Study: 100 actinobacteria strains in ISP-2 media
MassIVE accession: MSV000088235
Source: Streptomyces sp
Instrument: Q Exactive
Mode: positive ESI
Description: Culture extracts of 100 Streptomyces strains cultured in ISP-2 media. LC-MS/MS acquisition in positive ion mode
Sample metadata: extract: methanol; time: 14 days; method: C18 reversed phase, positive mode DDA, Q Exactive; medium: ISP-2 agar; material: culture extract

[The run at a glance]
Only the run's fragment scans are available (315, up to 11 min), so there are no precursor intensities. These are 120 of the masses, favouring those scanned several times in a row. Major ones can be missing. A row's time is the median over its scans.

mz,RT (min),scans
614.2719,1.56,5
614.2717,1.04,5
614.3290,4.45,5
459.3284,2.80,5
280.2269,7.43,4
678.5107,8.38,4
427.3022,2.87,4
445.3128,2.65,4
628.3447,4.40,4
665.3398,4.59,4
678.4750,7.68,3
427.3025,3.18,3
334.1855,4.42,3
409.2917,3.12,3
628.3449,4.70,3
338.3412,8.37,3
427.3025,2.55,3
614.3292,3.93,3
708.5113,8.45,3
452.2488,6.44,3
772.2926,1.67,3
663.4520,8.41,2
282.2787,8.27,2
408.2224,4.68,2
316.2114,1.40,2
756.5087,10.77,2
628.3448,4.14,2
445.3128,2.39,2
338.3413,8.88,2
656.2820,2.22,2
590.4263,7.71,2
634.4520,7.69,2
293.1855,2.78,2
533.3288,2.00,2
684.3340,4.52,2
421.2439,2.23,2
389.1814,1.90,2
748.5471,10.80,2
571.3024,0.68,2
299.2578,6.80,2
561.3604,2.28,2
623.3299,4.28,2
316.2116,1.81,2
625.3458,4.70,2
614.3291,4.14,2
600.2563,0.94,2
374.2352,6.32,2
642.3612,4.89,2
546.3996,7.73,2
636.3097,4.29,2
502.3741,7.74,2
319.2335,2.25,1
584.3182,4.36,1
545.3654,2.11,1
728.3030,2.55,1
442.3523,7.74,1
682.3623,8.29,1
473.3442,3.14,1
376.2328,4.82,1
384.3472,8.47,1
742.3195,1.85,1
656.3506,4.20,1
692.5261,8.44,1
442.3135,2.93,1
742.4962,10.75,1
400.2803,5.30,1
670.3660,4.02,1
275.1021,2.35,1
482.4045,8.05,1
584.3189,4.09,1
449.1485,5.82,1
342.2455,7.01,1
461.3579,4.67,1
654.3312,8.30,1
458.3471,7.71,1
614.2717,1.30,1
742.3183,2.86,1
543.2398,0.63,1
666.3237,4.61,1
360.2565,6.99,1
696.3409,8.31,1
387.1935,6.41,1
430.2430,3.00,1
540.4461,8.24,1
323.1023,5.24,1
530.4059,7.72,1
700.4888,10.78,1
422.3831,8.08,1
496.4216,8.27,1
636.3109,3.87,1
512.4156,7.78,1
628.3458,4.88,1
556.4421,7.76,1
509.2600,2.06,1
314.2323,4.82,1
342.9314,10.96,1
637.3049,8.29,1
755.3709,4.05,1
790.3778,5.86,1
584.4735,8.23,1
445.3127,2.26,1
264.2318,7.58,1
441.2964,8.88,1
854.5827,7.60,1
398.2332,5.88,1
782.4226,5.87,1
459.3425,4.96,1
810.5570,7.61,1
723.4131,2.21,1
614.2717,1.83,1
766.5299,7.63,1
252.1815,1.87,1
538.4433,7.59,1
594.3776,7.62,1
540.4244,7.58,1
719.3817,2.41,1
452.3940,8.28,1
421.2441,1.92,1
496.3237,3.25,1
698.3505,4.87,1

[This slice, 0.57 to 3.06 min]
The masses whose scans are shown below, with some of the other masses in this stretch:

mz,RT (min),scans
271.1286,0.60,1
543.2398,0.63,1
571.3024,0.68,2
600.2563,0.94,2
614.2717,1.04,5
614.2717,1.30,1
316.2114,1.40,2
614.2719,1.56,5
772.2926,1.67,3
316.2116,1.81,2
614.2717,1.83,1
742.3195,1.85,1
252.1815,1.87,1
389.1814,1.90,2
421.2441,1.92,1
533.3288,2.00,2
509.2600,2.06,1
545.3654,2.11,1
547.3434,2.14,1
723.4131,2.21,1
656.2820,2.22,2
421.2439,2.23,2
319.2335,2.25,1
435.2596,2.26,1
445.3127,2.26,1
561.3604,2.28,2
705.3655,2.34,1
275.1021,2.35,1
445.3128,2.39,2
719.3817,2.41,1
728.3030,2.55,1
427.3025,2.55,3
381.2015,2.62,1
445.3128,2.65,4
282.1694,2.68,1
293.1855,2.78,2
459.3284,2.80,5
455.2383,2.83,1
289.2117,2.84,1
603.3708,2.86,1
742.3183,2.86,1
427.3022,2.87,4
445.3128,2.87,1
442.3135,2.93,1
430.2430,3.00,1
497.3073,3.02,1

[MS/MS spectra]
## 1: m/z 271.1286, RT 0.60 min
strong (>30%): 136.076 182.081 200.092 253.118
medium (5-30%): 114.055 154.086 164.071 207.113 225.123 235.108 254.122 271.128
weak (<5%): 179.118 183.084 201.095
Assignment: [M+H]+ of C12H18N2O5; a weak lead is Bacilysin, CC(N)C(=O)NC(CC1CCC(=O)C2OC12)C(=O)O or something close to it. Likely class: Carboxylic acids and derivatives.
Structure candidates for C12H18N2O5 [M+H]+, most likely first:
  Bacilysin, CC(N)C(=O)NC(CC1CCC(=O)C2OC12)C(=O)O (0.42)
  CC(N)C(=O)OC(=O)C(N)CC1CCC(=O)C2OC12 (0.23)
  CC(N)C(=O)NC1(CC(=O)O)CCC2C(C(=O)O)C21 (0.06)
  other (0.29)
Peak assignments:
  114.055 C5H8NO2+
  136.076 C8H10NO+
  154.086 C8H12NO2+
  164.071 C9H10NO2+
  179.118 C10H15N2O+ (loss of C2H4O4)
  182.081 C9H12NO3+ (loss of C3H7NO2)
  200.092 C9H14NO4+ (loss of C3H5NO)
  207.113 C11H15N2O2+ (loss of CH2O2 + H2O)
  225.123 C11H17N2O3+ (loss of CH2O2)
  235.108 C12H15N2O3+ (loss of 2 H2O)
  253.118 C12H17N2O4+ (loss of H2O)
  271.128 C12H19N2O5+ precursor

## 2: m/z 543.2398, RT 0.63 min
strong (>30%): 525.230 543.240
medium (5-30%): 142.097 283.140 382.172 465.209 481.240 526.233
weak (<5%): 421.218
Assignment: Precursor loses H2O to 525.230. Low-mass fragments fit 142.097 C6H12N3O+. Candidate ion formulas, none certain: C22H35N6O10+, score 0.15. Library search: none.

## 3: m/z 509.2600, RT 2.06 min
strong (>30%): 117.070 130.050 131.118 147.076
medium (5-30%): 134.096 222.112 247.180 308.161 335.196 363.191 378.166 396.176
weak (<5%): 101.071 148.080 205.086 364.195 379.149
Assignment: Low-mass fragments fit 147.076 C5H11N2O3+, 134.096 C9H12N+, 130.050 C5H8NO3+, 117.070 C9H9+. Candidate ion formulas, none certain: C24H37N4O8+, score 0.10. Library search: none.

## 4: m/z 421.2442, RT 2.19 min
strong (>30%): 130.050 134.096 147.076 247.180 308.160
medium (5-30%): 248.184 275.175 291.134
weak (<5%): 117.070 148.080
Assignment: Ion C21H33N4O5+, likely [M+H]+ of C21H32N4O5; structure open. Likely class: Polypeptides.
Peak assignments:
  130.050 C5H8NO3+
  134.096 C9H12N+
  147.076 C5H11N2O3+
  247.180 C15H23N2O+
  275.175 C16H23N2O2+
  291.134 C15H19N2O4+
  308.160 C15H22N3O4+

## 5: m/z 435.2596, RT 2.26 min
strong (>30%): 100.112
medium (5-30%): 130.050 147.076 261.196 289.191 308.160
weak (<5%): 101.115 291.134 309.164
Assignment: Low-mass fragments fit 147.076 C5H11N2O3+, 130.050 C5H8NO3+, 100.112 C6H14N+. Candidate ion formulas, none certain: C22H35N4O5+, score 0.24. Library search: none.

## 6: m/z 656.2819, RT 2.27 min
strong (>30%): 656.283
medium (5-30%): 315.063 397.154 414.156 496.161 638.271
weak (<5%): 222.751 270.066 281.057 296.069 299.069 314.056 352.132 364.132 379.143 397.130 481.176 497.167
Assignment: Precursor loses H2O to 638.271. Candidate ion formulas, none certain: C36H43NNaO9+, score 0.16. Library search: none.

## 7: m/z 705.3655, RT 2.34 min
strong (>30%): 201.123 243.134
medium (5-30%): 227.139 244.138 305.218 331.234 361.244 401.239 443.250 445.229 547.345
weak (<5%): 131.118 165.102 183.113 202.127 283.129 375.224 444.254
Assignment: Tentative composition C30H53N6O13+.
Peak assignments:
  131.118 C6H15N2O+
  165.102 C9H13N2O+
  183.113 C9H15N2O2+
  201.123 C9H17N2O3+
  227.139 C11H19N2O3+
  243.134 C11H19N2O4+
  305.218 C13H29N4O4+
  331.234 C15H31N4O4+
  361.244 C16H33N4O5+

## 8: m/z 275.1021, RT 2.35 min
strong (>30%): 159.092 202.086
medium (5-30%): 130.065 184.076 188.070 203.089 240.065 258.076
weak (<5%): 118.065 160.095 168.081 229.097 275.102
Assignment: Ion C14H15N2O4+, likely [M+H]+ of C14H14N2O4; structure open.
Structure candidates for C14H14N2O4 [M+H]+, most likely first:
  CC1(C(=O)O)NC(C(=O)O)Cc2c1[nH]c1ccccc21 (0.31)
  O=C(O)CC1NC(C(=O)O)Cc2c1[nH]c1ccccc21 (in silico) (0.09)
  3-(1H-indol-3-yl)-2-(2-oxopropanoylamino)propanoic acid, CC(=O)C(=O)NC(Cc1c[nH]c2ccccc12)C(=O)O (in silico) (0.03)
  other (0.57)
Peak assignments:
  130.065 C9H8N+
  159.092 C10H11N2+
  168.081 C12H10N+
  184.076 C12H10NO+ (loss of C2H5NO3)
  188.070 C11H10NO2+ (loss of C3H5NO2)
  202.086 C12H12NO2+ (loss of C2H3NO2)
  240.065 C14H10NO3+ (loss of H2O + NH3)
  258.076 C14H12NO4+ (loss of NH3)
  275.102 C14H15N2O4+ precursor

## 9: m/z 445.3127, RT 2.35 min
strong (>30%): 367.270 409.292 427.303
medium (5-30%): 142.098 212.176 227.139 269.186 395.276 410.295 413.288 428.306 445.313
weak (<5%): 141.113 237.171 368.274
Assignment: Precursor loses H2O to 427.303, 2 H2O to 409.292. Formula: undetermined. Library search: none.

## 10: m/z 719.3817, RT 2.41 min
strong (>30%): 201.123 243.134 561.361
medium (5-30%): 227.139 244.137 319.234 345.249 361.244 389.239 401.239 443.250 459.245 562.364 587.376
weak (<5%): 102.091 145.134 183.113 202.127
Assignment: Ion C31H55N6O13+, likely [M+H]+ of C31H54N6O13; structure open.
Peak assignments:
  183.113 C9H15N2O2+
  201.123 C9H17N2O3+
  227.139 C11H19N2O3+
  243.134 C11H19N2O4+
  319.234 C14H31N4O4+
  345.249 C16H33N4O4+
  361.244 C16H33N4O5+
  389.239 C17H33N4O6+

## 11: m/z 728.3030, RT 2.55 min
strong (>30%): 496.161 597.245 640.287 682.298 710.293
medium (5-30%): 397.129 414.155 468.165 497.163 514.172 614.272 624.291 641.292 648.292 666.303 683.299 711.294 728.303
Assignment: Ion C32H47N7NaO9S+, likely [M+Na]+ of C32H47N7O9S; structure open. Another ion of the same compound would help confirm this.
Peak assignments:
  666.303 C31H45N7NaO6S+ (loss of CH2O3)
  682.298 C31H45N7NaO7S+ (loss of CH2O2)
  710.293 C32H45N7NaO8S+ (loss of H2O)
  728.303 C32H47N7NaO9S+ precursor

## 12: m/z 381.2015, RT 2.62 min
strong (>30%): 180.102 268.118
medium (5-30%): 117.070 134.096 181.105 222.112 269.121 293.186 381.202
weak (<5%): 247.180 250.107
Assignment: Low-mass fragments fit 134.096 C9H12N+, 117.070 C9H9+. Candidate ion formulas, none certain: C19H29N2O6+, score 0.32. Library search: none.

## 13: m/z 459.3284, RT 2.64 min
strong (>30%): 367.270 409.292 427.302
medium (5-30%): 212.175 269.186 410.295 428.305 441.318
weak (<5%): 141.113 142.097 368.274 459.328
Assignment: Precursor loses CH4O to 427.302. Formula: undetermined. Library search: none.

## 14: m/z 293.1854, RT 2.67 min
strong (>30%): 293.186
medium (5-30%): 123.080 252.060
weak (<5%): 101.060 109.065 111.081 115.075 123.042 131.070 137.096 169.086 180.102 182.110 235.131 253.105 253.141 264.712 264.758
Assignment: Low-mass fragments fit 111.081 C7H11O+. Formula: undetermined. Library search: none.

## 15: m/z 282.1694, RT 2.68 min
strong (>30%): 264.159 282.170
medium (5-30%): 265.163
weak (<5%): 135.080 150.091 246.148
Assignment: [M+H]+ of C15H23NO4, probably Cycloheximide, CC1CC(C)C(=O)C(C(O)CC2CC(=O)NC(=O)C2)C1.
Structure candidates for C15H23NO4 [M+H]+, most likely first:
  Cycloheximide, CC1CC(C)C(=O)C(C(O)CC2CC(=O)NC(=O)C2)C1 (0.78)
  CC1CCC2CC(=O)N(C)C3OC4(C)CCC1C23OO4 (0.04)
  11-azaartemisinin, CC1CCC2C(C)C(O)=NC3OC4(C)CCC1C32OO4 (0.04)
  other (0.14)
Peak assignments:
  264.159 C15H22NO3+ (loss of H2O)
  282.170 C15H24NO4+ precursor

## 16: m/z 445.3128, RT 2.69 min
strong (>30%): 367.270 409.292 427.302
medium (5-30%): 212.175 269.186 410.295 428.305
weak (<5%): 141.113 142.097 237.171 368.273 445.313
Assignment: Tentative composition C20H41N6O5+. Another ion of the same compound would help confirm this.
Peak assignments:
  141.113 C6H13N4+
  142.097 C6H12N3O+
  212.175 C11H22N3O+
  269.186 C14H25N2O3+
  367.270 C19H35N4O3+ (loss of CH6N2O2)
  409.292 C20H37N6O3+ (loss of 2 H2O)
  427.302 C20H39N6O4+ (loss of H2O)
  445.313 C20H41N6O5+ precursor

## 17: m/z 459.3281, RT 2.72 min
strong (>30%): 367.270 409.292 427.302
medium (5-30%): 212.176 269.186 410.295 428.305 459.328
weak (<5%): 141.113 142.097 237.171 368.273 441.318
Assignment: Precursor loses CH4O to 427.302. Formula: undetermined. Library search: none.

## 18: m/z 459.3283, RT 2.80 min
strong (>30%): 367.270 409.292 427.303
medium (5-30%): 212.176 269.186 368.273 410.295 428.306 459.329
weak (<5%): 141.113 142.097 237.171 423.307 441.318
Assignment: Precursor loses CH4O to 427.303. Formula: undetermined. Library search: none.

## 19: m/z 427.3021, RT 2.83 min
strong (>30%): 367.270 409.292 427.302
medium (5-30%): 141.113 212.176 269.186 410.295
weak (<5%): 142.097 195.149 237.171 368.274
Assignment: Formula C20H38N6O4, ion [M+H]+. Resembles leupeptin (CC(=O)NC(CC(C)C)C(=O)NC(CC(C)C)C(=O)NC(C=O)CCCN=C(N)N) but not peak for peak; possibly an isomer. Compound class: Organic acids and derivatives > Carboxylic acids and derivatives.
Peak assignments:
  141.113 C6H13N4+
  142.097 C6H12N3O+
  212.176 C11H22N3O+
  237.171 C12H21N4O+
  269.186 C14H25N2O3+
  367.270 C19H35N4O3+ (loss of CH4N2O)
  409.292 C20H37N6O3+ (loss of H2O)
  427.302 C20H39N6O4+ precursor

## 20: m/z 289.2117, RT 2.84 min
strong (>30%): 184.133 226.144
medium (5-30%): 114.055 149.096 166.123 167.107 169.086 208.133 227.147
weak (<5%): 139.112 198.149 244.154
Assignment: Tentative composition C14H29N2O4+.
Peak assignments:
  114.055 C5H8NO2+
  139.112 C9H15O+
  149.096 C10H13O+
  184.133 C10H18NO2+
  198.149 C11H20NO2+ (loss of C3H9NO2)
  208.133 C12H18NO2+
  226.144 C12H20NO3+
  244.154 C12H22NO4+ (loss of C2H7N)

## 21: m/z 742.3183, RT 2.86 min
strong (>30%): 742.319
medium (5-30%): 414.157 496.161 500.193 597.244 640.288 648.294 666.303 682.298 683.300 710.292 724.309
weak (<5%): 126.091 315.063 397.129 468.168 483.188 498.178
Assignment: Precursor loses H2O to 724.309, CH4O to 710.292, C2H4O2 to 682.298. Low-mass fragments fit 126.091 C7H12NO+. Formula: undetermined. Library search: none.

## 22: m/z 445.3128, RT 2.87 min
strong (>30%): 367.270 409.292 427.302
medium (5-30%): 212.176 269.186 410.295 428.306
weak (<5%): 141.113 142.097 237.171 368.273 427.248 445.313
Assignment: Tentative composition C20H41N6O5+. Another ion of the same compound would help confirm this.
Peak assignments:
  141.113 C6H13N4+
  212.176 C11H22N3O+
  269.186 C14H25N2O3+
  367.270 C19H35N4O3+ (loss of CH6N2O2)
  409.292 C20H37N6O3+ (loss of 2 H2O)
  427.302 C20H39N6O4+ (loss of H2O)
  445.313 C20H41N6O5+ precursor

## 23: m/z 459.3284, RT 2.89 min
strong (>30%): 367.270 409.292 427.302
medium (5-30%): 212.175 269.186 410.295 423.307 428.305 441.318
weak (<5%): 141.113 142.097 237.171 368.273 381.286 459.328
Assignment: Precursor loses H2O to 441.318, CH4O to 427.302. Formula: undetermined. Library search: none.

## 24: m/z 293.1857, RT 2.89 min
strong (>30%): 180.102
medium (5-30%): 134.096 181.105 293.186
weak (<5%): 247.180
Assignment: The ion is C16H25N2O3+. Likely class: Carboxylic acids and derivatives.
Peak assignments:
  134.096 C9H12N+
  180.102 C10H14NO2+
  247.180 C15H23N2O+ (loss of CH2O2)
  293.186 C16H25N2O3+ precursor

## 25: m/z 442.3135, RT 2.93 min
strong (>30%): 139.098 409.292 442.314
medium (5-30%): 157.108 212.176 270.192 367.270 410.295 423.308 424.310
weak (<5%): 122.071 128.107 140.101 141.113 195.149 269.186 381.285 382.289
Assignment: Low-mass fragments fit 157.108 C6H13N4O+, 141.113 C6H13N4+, 139.098 C6H11N4+. Formula: undetermined. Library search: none.

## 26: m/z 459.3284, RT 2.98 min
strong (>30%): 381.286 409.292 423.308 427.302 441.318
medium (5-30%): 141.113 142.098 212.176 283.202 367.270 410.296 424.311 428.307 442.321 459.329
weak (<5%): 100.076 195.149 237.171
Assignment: Precursor loses H2O to 441.318, CH4O to 427.302, 2 H2O to 423.308. Low-mass fragments fit 141.113 C6H13N4+. Candidate ion formulas, none certain: C21H43N6O5+, score 0.27. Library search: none.

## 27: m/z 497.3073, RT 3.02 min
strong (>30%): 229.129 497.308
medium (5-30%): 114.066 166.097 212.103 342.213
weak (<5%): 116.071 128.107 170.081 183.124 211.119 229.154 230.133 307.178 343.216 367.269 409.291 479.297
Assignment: Ion C23H41N6O6+, likely [M+H]+ of C23H40N6O6; structure open.
Peak assignments:
  114.066 C4H8N3O+
  166.097 C8H12N3O+
  170.081 C8H12NO3+
  183.124 C8H15N4O+
  211.119 C9H15N4O2+
  212.103 C9H14N3O3+
  229.129 C9H17N4O3+
  229.154 C11H21N2O3+
  342.213 C15H28N5O4+
  409.291 C20H37N6O3+ (loss of C3H4O3)
  479.297 C23H39N6O5+ (loss of H2O)
  497.308 C23H41N6O6+ precursor

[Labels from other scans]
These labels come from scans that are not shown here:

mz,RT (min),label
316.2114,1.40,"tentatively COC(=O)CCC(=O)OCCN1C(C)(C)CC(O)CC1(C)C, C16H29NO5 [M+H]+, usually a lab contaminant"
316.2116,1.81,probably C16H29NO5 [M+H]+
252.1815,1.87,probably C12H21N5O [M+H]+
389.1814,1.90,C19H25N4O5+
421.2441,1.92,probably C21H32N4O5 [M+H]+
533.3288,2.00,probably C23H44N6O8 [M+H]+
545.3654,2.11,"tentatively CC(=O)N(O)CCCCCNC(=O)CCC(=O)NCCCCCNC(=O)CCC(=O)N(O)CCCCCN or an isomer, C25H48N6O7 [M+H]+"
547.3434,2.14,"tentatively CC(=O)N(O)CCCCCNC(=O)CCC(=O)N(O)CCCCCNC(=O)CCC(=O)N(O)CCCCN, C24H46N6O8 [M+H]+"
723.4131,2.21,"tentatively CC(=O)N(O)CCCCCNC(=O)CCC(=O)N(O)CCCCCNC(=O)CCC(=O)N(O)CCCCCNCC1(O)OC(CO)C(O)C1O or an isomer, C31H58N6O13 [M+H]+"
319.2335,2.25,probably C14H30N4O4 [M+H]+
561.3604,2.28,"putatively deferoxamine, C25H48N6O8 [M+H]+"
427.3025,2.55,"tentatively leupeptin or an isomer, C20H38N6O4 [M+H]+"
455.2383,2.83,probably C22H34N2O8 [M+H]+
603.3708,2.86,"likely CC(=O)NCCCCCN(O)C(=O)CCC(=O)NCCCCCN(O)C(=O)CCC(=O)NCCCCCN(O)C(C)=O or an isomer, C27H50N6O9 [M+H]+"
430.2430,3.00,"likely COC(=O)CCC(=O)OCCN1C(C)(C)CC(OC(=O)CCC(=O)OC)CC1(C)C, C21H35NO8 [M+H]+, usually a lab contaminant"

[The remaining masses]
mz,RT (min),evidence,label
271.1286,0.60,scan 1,"tentatively Bacilysin or an isomer, C12H18N2O5 [M+H]+"
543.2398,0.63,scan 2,unlabelled
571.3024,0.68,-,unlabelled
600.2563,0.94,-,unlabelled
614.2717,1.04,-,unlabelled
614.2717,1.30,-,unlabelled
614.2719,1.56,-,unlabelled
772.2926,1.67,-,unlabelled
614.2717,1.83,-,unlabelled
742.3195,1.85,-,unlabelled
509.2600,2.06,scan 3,unlabelled
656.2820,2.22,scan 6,unlabelled
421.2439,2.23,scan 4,probably C21H32N4O5 [M+H]+
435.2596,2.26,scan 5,unlabelled
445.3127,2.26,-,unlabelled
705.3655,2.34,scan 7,tentatively C30H53N6O13+
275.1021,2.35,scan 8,probably C14H14N2O4 [M+H]+
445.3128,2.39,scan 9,unlabelled
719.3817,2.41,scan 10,probably C31H54N6O13 [M+H]+
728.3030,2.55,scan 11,probably C32H47N7O9S [M+Na]+
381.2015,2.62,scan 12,unlabelled
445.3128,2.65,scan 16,tentatively C20H41N6O5+
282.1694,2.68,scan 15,"likely Cycloheximide, C15H23NO4 [M+H]+"
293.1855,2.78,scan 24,C16H25N2O3+
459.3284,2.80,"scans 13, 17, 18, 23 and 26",unlabelled
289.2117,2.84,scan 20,tentatively C14H29N2O4+
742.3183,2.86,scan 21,unlabelled
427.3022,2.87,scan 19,"tentatively leupeptin or an isomer, C20H38N6O4 [M+H]+"
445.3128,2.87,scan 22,tentatively C20H41N6O5+
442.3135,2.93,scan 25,unlabelled
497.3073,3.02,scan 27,probably C23H40N6O6 [M+H]+